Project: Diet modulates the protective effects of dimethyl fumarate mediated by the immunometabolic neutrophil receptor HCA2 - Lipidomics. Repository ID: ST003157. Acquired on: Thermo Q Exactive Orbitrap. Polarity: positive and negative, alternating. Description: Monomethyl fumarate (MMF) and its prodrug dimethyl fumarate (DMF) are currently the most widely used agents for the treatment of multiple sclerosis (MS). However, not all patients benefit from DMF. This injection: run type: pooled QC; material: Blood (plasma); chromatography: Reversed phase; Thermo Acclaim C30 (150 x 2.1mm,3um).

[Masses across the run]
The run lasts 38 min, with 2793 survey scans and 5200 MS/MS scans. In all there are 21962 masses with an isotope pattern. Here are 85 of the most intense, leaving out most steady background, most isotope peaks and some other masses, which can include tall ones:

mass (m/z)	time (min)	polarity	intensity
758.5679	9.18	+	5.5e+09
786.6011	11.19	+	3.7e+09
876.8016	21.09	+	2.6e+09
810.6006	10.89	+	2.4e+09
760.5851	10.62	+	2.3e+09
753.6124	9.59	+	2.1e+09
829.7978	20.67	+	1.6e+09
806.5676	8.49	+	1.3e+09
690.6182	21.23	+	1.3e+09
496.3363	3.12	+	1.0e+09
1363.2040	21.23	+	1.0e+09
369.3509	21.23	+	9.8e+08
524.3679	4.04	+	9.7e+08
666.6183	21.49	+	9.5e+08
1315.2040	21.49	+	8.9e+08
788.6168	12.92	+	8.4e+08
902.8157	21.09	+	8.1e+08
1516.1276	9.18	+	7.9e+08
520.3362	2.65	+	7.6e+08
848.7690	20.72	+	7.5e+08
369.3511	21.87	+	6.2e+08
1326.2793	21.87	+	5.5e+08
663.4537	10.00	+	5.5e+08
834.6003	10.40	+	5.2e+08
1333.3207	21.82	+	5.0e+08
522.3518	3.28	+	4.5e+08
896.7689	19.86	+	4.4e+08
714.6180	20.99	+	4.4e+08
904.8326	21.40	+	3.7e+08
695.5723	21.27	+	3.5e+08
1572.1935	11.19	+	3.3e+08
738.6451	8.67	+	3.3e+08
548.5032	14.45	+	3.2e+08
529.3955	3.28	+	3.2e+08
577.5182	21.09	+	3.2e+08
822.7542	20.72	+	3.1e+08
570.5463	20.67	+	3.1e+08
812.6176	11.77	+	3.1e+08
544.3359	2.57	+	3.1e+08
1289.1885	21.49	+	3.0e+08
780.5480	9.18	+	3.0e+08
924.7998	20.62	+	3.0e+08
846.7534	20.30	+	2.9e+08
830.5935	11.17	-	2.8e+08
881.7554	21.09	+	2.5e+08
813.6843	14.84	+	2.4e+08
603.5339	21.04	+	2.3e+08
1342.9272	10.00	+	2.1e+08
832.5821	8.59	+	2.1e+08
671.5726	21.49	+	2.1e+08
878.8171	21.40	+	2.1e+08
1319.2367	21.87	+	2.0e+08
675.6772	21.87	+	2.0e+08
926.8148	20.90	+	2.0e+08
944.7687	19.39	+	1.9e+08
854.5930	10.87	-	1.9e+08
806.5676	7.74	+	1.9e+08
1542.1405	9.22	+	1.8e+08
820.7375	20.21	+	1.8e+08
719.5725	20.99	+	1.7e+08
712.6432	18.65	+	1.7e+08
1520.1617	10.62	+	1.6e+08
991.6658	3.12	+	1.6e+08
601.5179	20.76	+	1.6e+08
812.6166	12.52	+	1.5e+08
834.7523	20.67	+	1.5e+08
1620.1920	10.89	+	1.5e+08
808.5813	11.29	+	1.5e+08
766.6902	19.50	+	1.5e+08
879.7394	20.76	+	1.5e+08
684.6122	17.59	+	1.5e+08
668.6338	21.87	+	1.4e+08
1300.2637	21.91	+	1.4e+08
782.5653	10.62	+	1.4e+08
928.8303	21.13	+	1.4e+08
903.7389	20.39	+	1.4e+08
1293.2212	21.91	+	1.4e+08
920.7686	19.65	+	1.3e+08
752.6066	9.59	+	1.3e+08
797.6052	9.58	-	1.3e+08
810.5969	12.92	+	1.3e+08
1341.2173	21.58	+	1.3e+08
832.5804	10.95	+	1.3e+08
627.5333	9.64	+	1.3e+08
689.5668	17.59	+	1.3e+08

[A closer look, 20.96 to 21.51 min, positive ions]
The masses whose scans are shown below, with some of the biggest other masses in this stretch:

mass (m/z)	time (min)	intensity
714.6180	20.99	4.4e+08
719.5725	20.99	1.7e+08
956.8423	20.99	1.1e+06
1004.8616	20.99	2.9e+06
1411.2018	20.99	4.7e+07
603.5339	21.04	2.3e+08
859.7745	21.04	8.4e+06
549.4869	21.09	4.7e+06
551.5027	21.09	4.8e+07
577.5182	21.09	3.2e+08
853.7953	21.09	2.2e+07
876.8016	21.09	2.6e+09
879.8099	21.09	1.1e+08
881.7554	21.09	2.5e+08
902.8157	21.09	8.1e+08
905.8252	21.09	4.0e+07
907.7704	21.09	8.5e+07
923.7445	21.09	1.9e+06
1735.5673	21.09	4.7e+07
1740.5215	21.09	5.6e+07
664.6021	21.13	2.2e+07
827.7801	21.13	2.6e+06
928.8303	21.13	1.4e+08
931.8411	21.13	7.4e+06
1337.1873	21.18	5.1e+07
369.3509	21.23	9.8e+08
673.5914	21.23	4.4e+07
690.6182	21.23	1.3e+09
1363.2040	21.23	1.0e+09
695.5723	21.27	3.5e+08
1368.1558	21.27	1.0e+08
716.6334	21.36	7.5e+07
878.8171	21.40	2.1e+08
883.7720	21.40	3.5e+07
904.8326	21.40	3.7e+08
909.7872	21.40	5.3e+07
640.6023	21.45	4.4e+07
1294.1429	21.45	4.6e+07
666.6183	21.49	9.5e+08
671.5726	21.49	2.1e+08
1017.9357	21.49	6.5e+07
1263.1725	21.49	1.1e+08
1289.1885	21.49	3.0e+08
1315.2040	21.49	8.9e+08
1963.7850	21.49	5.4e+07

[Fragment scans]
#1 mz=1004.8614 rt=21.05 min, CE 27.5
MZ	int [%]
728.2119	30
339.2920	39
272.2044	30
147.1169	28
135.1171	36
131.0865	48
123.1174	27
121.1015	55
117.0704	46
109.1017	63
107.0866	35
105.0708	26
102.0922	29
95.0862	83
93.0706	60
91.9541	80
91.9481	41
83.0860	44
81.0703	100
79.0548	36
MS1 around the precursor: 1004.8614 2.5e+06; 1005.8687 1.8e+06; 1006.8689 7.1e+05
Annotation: Composition C65H114NO6+; not identified further. Estimated probability 0.94.
Peak assignments:
  339.2920 C21H39O3+
  147.1169 C11H15+
  135.1171 C10H15+
  131.0865 C10H11+
  123.1174 C9H15+
  121.1015 C9H13+
  117.0704 C9H9+
  109.1017 C8H13+
  107.0866 C8H11+
  105.0708 C8H9+
  95.0862 C7H11+
  93.0706 C7H9+
  83.0860 C6H11+
  81.0703 C6H9+
  79.0548 C6H7+

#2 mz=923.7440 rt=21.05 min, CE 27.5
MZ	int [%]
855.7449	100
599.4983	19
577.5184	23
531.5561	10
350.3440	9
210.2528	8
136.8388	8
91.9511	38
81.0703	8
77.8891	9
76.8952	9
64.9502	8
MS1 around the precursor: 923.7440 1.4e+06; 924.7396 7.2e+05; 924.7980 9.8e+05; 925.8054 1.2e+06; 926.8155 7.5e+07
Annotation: Tentative composition C57H104KO6+.
Peak assignments:
  855.7449 C55H99O6+ (C2H5K lost)
  577.5184 C37H69O4+
  81.0703 C6H9+

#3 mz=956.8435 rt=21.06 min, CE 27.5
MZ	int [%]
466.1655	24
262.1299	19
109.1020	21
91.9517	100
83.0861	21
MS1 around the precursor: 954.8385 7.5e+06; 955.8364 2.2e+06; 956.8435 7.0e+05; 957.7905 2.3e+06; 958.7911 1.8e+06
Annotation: Tentative composition C61H112NO6+. The selected precursor is its M+2 isotope peak.

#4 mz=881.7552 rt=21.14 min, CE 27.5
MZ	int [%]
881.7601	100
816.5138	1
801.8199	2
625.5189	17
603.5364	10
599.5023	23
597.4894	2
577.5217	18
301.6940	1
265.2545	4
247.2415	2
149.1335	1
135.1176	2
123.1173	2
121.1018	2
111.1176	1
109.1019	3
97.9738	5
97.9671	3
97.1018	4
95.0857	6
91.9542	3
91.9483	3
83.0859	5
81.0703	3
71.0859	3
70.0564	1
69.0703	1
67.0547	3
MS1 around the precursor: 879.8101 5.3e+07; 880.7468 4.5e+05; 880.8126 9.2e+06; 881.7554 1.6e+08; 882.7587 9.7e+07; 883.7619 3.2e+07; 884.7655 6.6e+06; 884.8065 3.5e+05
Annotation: Likely formula C55H102O6 ([M+Na]+, ion C55H102NaO6+). Estimated probability 0.93. Likely class: Glycerolipids.
Peak assignments:
  881.7601 C55H102NaO6+ precursor
  625.5189 C39H70NaO4+
  597.4894 C37H66NaO4+
  265.2545 C18H33O+
  149.1335 C11H17+
  135.1176 C10H15+
  123.1173 C9H15+
  121.1018 C9H13+
  111.1176 C8H15+
  109.1019 C8H13+
  97.1018 C7H13+
  95.0857 C7H11+
  83.0859 C6H11+
  81.0703 C6H9+
  71.0859 C5H11+
  69.0703 C5H9+
  67.0547 C5H7+

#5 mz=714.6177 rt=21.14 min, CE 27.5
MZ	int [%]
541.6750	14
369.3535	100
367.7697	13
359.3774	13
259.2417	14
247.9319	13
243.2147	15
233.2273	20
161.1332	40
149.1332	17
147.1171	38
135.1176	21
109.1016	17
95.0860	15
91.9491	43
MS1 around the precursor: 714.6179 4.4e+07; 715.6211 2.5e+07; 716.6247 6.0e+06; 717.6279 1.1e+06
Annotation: Fragments are those of a cholesteryl ester. Mass fits CE 22:6, C49H76O2, as [M+NH4]+.
Peak assignments:
  369.3535 C27H45+
  259.2417 C19H31+
  233.2273 C17H29+
  161.1332 C12H17+
  149.1332 C11H17+
  147.1171 C11H15+
  135.1176 C10H15+
  109.1016 C8H13+
  95.0860 C7H11+

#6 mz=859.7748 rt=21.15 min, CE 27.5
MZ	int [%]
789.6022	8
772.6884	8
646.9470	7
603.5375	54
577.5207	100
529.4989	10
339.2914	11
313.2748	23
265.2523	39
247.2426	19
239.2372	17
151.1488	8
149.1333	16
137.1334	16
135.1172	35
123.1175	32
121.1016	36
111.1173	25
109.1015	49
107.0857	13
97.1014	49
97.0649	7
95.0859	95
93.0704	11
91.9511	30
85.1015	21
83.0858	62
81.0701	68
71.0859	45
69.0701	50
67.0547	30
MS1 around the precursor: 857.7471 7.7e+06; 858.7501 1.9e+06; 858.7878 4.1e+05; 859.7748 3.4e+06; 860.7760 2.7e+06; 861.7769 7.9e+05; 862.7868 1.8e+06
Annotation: Comes out with scan 4, and together they fit one molecule, C55H102O6, as [M+Na]+ there and [M+H]+ here. That would make the ion C55H103O6+.
Peak assignments:
  603.5375 C39H71O4+
  577.5207 C37H69O4+
  529.4989 C36H65O2+
  339.2914 C21H39O3+
  313.2748 C19H37O3+
  265.2523 C18H33O+
  247.2426 C18H31+
  239.2372 C16H31O+
  151.1488 C11H19+
  149.1333 C11H17+
  137.1334 C10H17+
  135.1172 C10H15+
  123.1175 C9H15+
  121.1016 C9H13+
  111.1173 C8H15+
  109.1015 C8H13+
  107.0857 C8H11+
  97.1014 C7H13+
  97.0649 C6H9O+
  95.0859 C7H11+
  93.0704 C7H9+
  85.1015 C6H13+
  83.0858 C6H11+
  81.0701 C6H9+
  71.0859 C5H11+
  69.0701 C5H9+
  67.0547 C5H7+

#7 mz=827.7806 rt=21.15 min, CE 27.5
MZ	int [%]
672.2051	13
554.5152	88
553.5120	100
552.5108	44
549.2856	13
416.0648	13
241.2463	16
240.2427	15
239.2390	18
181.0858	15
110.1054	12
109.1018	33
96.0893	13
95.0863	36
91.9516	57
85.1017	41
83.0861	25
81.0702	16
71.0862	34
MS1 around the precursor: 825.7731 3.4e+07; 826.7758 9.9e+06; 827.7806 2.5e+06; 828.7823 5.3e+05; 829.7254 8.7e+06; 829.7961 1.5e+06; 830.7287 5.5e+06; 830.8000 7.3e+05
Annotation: Composition C50H103N2O6+; not identified further. Another ion of the same compound would help confirm this. Estimated probability 0.96.
Peak assignments:
  554.5152 C34H68NO4+
  239.2390 C16H31O+
  181.0858 C10H13O3+
  109.1018 C8H13+
  95.0863 C7H11+
  85.1017 C6H13+
  83.0861 C6H11+
  81.0702 C6H9+
  71.0862 C5H11+

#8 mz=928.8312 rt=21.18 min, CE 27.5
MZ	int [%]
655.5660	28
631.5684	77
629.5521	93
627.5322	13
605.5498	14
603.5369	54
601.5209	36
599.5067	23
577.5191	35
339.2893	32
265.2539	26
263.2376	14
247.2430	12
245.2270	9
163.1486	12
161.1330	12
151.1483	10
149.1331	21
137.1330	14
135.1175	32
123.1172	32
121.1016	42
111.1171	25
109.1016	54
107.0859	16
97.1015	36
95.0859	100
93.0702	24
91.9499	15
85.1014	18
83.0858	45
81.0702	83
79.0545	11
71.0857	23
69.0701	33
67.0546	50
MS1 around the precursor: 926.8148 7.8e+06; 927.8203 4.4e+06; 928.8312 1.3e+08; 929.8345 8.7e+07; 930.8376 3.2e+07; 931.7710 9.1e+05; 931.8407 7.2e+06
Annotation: [M+NH4]+ of TG 56:4, C59H106O6 (rule-based lipid annotation).
Peak assignments:
  655.5660 C43H75O4+
  631.5684 C41H75O4+
  629.5521 C41H73O4+
  627.5322 C41H71O4+
  605.5498 C39H73O4+
  603.5369 C39H71O4+
  601.5209 C39H69O4+
  599.5067 C39H67O4+
  577.5191 C37H69O4+
  339.2893 C21H39O3+
  265.2539 C18H33O+
  263.2376 C18H31O+
  247.2430 C18H31+
  245.2270 C18H29+
  163.1486 C12H19+
  161.1330 C12H17+
  151.1483 C11H19+
  149.1331 C11H17+
  137.1330 C10H17+
  135.1175 C10H15+
  123.1172 C9H15+
  121.1016 C9H13+
  111.1171 C8H15+
  109.1016 C8H13+
  107.0859 C8H11+
  97.1015 C7H13+
  95.0859 C7H11+
  93.0702 C7H9+
  85.1014 C6H13+
  83.0858 C6H11+
  81.0702 C6H9+
  79.0545 C6H7+
  71.0857 C5H11+
  69.0701 C5H9+
  67.0546 C5H7+

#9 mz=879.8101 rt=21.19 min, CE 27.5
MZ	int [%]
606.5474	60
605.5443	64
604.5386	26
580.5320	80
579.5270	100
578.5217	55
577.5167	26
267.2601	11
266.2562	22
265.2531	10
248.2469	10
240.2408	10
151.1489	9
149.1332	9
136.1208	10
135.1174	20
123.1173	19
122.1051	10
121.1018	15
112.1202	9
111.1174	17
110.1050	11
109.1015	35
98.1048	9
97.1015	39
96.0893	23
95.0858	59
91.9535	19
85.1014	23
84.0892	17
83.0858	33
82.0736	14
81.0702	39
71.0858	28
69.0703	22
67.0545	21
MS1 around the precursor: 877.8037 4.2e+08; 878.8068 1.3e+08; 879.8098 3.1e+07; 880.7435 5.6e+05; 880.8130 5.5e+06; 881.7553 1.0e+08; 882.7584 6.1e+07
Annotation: Composition C54H107N2O6+; not identified further. Another ion of the same compound would help confirm this. Estimated probability 0.97.
Peak assignments:
  606.5474 C38H72NO4+
  605.5443 C34H73N2O6+
  580.5320 C36H70NO4+
  577.5167 C32H69N2O6+
  265.2531 C18H33O+
  151.1489 C11H19+
  149.1332 C11H17+
  135.1174 C10H15+
  123.1173 C9H15+
  121.1018 C9H13+
  111.1174 C8H15+
  109.1015 C8H13+
  97.1015 C7H13+
  95.0858 C7H11+
  85.1014 C6H13+
  83.0858 C6H11+
  81.0702 C6H9+
  71.0858 C5H11+
  69.0703 C5H9+
  67.0545 C5H7+

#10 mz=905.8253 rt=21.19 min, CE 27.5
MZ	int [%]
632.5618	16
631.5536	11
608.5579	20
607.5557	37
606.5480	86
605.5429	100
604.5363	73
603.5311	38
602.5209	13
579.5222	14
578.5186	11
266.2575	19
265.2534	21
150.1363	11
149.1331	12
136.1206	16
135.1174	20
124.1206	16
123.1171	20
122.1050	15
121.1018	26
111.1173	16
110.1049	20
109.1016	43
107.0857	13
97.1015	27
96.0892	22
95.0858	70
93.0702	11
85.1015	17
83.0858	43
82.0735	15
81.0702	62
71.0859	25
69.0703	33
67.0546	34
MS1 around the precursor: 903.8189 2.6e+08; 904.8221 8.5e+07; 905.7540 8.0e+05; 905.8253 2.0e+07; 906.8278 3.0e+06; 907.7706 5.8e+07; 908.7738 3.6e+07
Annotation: Composition C56H109N2O6+; not identified further. Another ion of the same compound would help confirm this. Estimated probability 0.97.
Peak assignments:
  632.5618 C40H74NO4+
  631.5536 C40H73NO4+•
  606.5480 C38H72NO4+
  605.5429 C38H71NO4+•
  604.5363 C38H70NO4+
  603.5311 C34H71N2O6+
  578.5186 C36H68NO4+
  265.2534 C18H33O+
  149.1331 C11H17+
  135.1174 C10H15+
  123.1171 C9H15+
  121.1018 C9H13+
  111.1173 C8H15+
  109.1016 C8H13+
  107.0857 C8H11+
  97.1015 C7H13+
  95.0858 C7H11+
  93.0702 C7H9+
  85.1015 C6H13+
  83.0858 C6H11+
  81.0702 C6H9+
  71.0859 C5H11+
  69.0703 C5H9+
  67.0546 C5H7+

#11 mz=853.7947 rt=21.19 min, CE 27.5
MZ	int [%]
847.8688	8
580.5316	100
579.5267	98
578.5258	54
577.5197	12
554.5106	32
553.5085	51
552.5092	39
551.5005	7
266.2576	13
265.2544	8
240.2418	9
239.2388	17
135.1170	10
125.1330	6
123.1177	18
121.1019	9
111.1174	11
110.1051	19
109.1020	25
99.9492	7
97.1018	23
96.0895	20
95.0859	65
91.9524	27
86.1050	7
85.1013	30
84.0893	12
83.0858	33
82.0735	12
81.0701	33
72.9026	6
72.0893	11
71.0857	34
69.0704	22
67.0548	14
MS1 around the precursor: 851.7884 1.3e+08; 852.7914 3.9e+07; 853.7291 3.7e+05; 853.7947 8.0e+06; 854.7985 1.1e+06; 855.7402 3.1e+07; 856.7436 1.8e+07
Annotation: Composition C52H105N2O6+; not identified further. Another ion of the same compound would help confirm this. Estimated probability 0.92.
Peak assignments:
  580.5316 C36H70NO4+
  577.5197 C32H69N2O6+
  265.2544 C18H33O+
  239.2388 C16H31O+
  135.1170 C10H15+
  125.1330 C9H17+
  123.1177 C9H15+
  121.1019 C9H13+
  111.1174 C8H15+
  109.1020 C8H13+
  97.1018 C7H13+
  95.0859 C7H11+
  85.1013 C6H13+
  83.0858 C6H11+
  81.0701 C6H9+
  71.0857 C5H11+
  69.0704 C5H9+
  67.0548 C5H7+

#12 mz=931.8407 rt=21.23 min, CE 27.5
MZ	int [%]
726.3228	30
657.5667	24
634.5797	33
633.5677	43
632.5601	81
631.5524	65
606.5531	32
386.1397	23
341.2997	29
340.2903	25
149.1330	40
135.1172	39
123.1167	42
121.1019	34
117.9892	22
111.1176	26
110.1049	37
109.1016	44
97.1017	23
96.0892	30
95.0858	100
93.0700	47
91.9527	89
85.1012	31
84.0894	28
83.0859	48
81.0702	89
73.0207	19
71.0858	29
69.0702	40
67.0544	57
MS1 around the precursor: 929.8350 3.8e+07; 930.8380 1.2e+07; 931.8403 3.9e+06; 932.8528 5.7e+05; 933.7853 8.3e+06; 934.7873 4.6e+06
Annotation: Composition C58H111N2O6+; not identified further. Another ion of the same compound would help confirm this. Estimated probability 0.95.
Peak assignments:
  657.5667 C42H75NO4+•
  634.5797 C40H76NO4+
  633.5677 C40H75NO4+•
  632.5601 C40H74NO4+
  631.5524 C40H73NO4+•
  340.2903 C23H36N2+•
  149.1330 C11H17+
  135.1172 C10H15+
  123.1167 C9H15+
  121.1019 C9H13+
  111.1176 C8H15+
  109.1016 C8H13+
  97.1017 C7H13+
  95.0858 C7H11+
  93.0700 C7H9+
  85.1012 C6H13+
  83.0859 C6H11+
  81.0702 C6H9+
  71.0858 C5H11+
  69.0702 C5H9+
  67.0544 C5H7+

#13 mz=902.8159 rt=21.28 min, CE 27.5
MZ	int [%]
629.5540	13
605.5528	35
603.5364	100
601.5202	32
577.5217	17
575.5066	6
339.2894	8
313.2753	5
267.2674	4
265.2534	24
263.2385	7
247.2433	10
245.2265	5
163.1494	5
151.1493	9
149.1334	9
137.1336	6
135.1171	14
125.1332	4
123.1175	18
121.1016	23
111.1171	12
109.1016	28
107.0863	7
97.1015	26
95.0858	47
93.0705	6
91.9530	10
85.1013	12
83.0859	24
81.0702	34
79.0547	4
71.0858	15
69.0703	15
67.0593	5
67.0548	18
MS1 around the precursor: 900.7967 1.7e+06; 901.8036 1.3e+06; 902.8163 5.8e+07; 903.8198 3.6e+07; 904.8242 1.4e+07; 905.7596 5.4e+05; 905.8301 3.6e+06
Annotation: This mass peaks at the same time as that of scan 2, and together they fit one molecule, C57H104O6, as [M+K]+ there and [M+NH4]+ here. triacylglycerol; TG 54:3; C57H104O6; [M+NH4]+.
Peak assignments:
  629.5540 C41H73O4+
  605.5528 C39H73O4+
  603.5364 C39H71O4+
  601.5202 C39H69O4+
  577.5217 C37H69O4+
  575.5066 C37H67O4+
  339.2894 C21H39O3+
  313.2753 C19H37O3+
  265.2534 C18H33O+
  263.2385 C18H31O+
  247.2433 C18H31+
  245.2265 C18H29+
  163.1494 C12H19+
  151.1493 C11H19+
  149.1334 C11H17+
  137.1336 C10H17+
  135.1171 C10H15+
  123.1175 C9H15+
  121.1016 C9H13+
  111.1171 C8H15+
  109.1016 C8H13+
  107.0863 C8H11+
  97.1015 C7H13+
  95.0858 C7H11+
  93.0705 C7H9+
  85.1013 C6H13+
  83.0859 C6H11+
  81.0702 C6H9+
  79.0547 C6H7+
  71.0858 C5H11+
  69.0703 C5H9+
  67.0548 C5H7+

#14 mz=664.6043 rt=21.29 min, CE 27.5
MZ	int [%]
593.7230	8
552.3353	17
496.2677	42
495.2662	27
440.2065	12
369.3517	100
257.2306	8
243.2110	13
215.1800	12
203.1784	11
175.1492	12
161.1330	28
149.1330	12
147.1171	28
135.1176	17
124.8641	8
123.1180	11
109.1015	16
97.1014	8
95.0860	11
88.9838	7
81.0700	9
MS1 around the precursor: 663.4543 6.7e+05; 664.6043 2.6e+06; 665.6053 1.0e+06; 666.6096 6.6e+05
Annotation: Lipid: CE 18:3 (C45H74O2, [M+NH4]+). Double-bond position and branching are not determined.
Peak assignments:
  369.3517 C27H45+
  243.2110 C18H27+
  215.1800 C16H23+
  175.1492 C13H19+
  161.1330 C12H17+
  149.1330 C11H17+
  147.1171 C11H15+
  135.1176 C10H15+
  123.1180 C9H15+
  109.1015 C8H13+
  97.1014 C7H13+
  95.0860 C7H11+
  81.0700 C6H9+

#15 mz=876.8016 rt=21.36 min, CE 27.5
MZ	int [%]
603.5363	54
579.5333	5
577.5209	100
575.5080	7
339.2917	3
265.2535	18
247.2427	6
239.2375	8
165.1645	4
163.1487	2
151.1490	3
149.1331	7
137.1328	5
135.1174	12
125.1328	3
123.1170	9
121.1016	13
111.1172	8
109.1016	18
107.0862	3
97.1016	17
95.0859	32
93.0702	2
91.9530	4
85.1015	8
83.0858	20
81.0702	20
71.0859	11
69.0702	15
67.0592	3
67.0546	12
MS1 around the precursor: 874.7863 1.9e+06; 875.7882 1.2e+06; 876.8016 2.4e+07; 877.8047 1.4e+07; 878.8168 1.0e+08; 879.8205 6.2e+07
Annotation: This mass peaks at the same time as that of scan 4, and together they fit one molecule, C55H102O6, as [M+Na]+ there and [M+NH4]+ here. Lipid: TG 52:2 (C55H102O6, [M+NH4]+).
Peak assignments:
  603.5363 C39H71O4+
  579.5333 C37H71O4+
  577.5209 C37H69O4+
  575.5080 C37H67O4+
  265.2535 C18H33O+
  247.2427 C18H31+
  239.2375 C16H31O+
  149.1331 C11H17+
  137.1328 C10H17+
  135.1174 C10H15+
  123.1170 C9H15+
  121.1016 C9H13+
  111.1172 C8H15+
  109.1016 C8H13+
  97.1016 C7H13+
  95.0859 C7H11+
  85.1015 C6H13+
  83.0858 C6H11+
  81.0702 C6H9+
  71.0859 C5H11+
  69.0702 C5H9+
  67.0546 C5H7+

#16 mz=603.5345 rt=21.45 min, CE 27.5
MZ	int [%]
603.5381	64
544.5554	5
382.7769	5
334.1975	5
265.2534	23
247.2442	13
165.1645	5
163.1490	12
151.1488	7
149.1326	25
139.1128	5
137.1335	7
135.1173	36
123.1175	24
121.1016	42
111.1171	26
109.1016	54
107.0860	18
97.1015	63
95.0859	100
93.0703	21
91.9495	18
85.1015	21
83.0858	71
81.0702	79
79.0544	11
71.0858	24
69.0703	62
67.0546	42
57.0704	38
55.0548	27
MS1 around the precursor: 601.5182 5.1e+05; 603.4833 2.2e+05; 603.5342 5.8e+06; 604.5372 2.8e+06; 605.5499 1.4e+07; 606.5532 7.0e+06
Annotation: Appears at about the same time as scan 15, which has this ion among its fragments, so it may be a piece broken off in the ion source. Without that clue: Likely formula C39H72O5 ([M+H-H2O]+, ion C39H71O4+). Estimated probability 0.92.
Peak assignments:
  603.5381 C39H71O4+ precursor
  265.2534 C18H33O+
  247.2442 C18H31+
  165.1645 C12H21+
  163.1490 C12H19+
  151.1488 C11H19+
  149.1326 C11H17+
  139.1128 C9H15O+
  137.1335 C10H17+
  135.1173 C10H15+
  123.1175 C9H15+
  121.1016 C9H13+
  111.1171 C8H15+
  109.1016 C8H13+
  107.0860 C8H11+
  97.1015 C7H13+
  95.0859 C7H11+
  93.0703 C7H9+
  85.1015 C6H13+
  83.0858 C6H11+
  81.0702 C6H9+
  79.0544 C6H7+
  71.0858 C5H11+
  69.0703 C5H9+
  67.0546 C5H7+
  57.0704 C4H9+
  55.0548 C4H7+

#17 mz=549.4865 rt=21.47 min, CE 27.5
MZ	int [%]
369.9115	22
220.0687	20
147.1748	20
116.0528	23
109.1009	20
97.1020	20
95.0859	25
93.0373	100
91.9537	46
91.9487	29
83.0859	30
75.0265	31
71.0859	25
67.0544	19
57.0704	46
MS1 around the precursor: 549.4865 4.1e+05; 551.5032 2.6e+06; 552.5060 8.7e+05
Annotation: Composition C35H65O4+; not identified further. A better scan would help confirm this. Some main peaks are unassigned, so the spectrum may be mixed.

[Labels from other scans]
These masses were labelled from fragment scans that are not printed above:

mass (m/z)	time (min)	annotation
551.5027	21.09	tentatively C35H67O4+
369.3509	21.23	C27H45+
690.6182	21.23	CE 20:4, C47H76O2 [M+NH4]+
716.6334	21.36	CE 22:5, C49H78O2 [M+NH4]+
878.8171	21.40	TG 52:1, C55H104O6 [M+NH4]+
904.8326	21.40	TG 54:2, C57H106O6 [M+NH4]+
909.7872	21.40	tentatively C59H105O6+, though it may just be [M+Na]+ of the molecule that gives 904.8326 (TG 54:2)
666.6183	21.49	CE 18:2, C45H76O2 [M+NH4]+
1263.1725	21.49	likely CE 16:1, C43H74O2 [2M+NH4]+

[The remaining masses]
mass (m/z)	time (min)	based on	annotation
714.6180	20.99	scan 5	CE 22:6, C49H76O2 [M+NH4]+
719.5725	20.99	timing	probably [M+Na]+ of the molecule that gives 714.6180 (CE 22:6)
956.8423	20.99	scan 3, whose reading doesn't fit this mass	unknown
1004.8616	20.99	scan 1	C65H114NO6+
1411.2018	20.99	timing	probably [2M+NH4]+ of the molecule that gives 714.6180 (CE 22:6)
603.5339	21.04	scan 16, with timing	C39H71O4+, probably an in-source fragment of the molecule that gives 876.8016 (TG 52:2)
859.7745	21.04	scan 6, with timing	probably [M+H]+ of the molecule that gives 876.8016 (TG 52:2)
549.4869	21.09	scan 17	probably C35H65O4+ (the spectrum may be mixed)
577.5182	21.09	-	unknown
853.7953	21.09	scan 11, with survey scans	probably an isotope peak of 850.7858, and not the ion that its scan alone suggests
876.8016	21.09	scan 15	TG 52:2, C55H102O6 [M+NH4]+
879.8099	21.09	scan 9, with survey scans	probably an isotope peak of 876.8016, and not the ion that its scan alone suggests
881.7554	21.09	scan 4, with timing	probably [M+Na]+ of the molecule that gives 876.8016 (TG 52:2)
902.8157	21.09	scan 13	TG 54:3, C57H104O6 [M+NH4]+
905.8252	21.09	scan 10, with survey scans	probably an isotope peak of 902.8157, and not the ion that its scan alone suggests
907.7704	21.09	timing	probably [M+Na]+ of the molecule that gives 902.8157 (TG 54:3)
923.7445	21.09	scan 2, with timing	probably [M+K]+ of the molecule that gives 902.8157 (TG 54:3)
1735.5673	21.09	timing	probably [2M+NH4]+ of the molecule that gives 876.8016 (TG 52:2)
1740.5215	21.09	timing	probably [2M+Na]+ of the molecule that gives 876.8016 (TG 52:2)
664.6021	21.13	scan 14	CE 18:3, C45H74O2 [M+NH4]+
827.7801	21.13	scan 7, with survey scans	probably an isotope peak of 824.7694, and not the ion that its scan alone suggests
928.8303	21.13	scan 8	TG 56:4, C59H106O6 [M+NH4]+
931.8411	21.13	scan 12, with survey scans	probably an isotope peak of 928.8303, and not the ion that its scan alone suggests
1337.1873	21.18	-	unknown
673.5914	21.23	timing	probably [M+H]+ of the molecule that gives 690.6182 (CE 20:4)
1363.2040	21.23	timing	probably [2M+NH4]+ of the molecule that gives 690.6182 (CE 20:4)
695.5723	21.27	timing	probably [M+Na]+ of the molecule that gives 690.6182 (CE 20:4)
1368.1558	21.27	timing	probably [2M+Na]+ of the molecule that gives 690.6182 (CE 20:4)
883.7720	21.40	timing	probably [M+Na]+ of the molecule that gives 878.8171 (TG 52:1)
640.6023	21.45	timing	probably [M+NH4]+ of the molecule that gives 1263.1725 (likely CE 16:1)
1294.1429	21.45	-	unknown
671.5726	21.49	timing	probably [M+Na]+ of the molecule that gives 666.6183 (CE 18:2)
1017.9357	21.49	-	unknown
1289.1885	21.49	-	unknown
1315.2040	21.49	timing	probably [2M+NH4]+ of the molecule that gives 666.6183 (CE 18:2)
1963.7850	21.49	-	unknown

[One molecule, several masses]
- At 20.99 min, 3 masses probably come from one molecule, CE 22:6 (C49H76O2): 714.6180 [M+NH4]+, 719.5725 [M+Na]+ and 1411.2018 [2M+NH4]+.
- At 21.09 min, 6 masses probably come from one molecule, TG 52:2 (C55H102O6): 876.8016 [M+NH4]+, 859.7745 [M+H]+, 881.7554 [M+Na]+, 1740.5215 [2M+Na]+, 1735.5673 [2M+NH4]+ and 603.5339 fragment.
- At 21.09 min, 3 masses probably come from one molecule, TG 54:3 (C57H104O6): 902.8157 [M+NH4]+, 907.7704 [M+Na]+ and 923.7445 [M+K]+.
- At 21.23 min, 5 masses probably come from one molecule, CE 20:4 (C47H76O2): 690.6182 [M+NH4]+, 673.5914 [M+H]+, 695.5723 [M+Na]+, 1368.1558 [2M+Na]+ and 1363.2040 [2M+NH4]+.
- At 21.40 min, 2 masses probably come from one molecule, TG 52:1 (C55H104O6): 878.8171 [M+NH4]+ and 883.7720 [M+Na]+.
- At 21.49 min, 3 masses probably come from one molecule, CE 18:2 (C45H76O2): 666.6183 [M+NH4]+, 671.5726 [M+Na]+ and 1315.2040 [2M+NH4]+.
- At 21.49 min, 2 masses probably come from one molecule, likely CE 16:1 (C43H74O2): 1263.1725 [2M+NH4]+ and 640.6023 [M+NH4]+.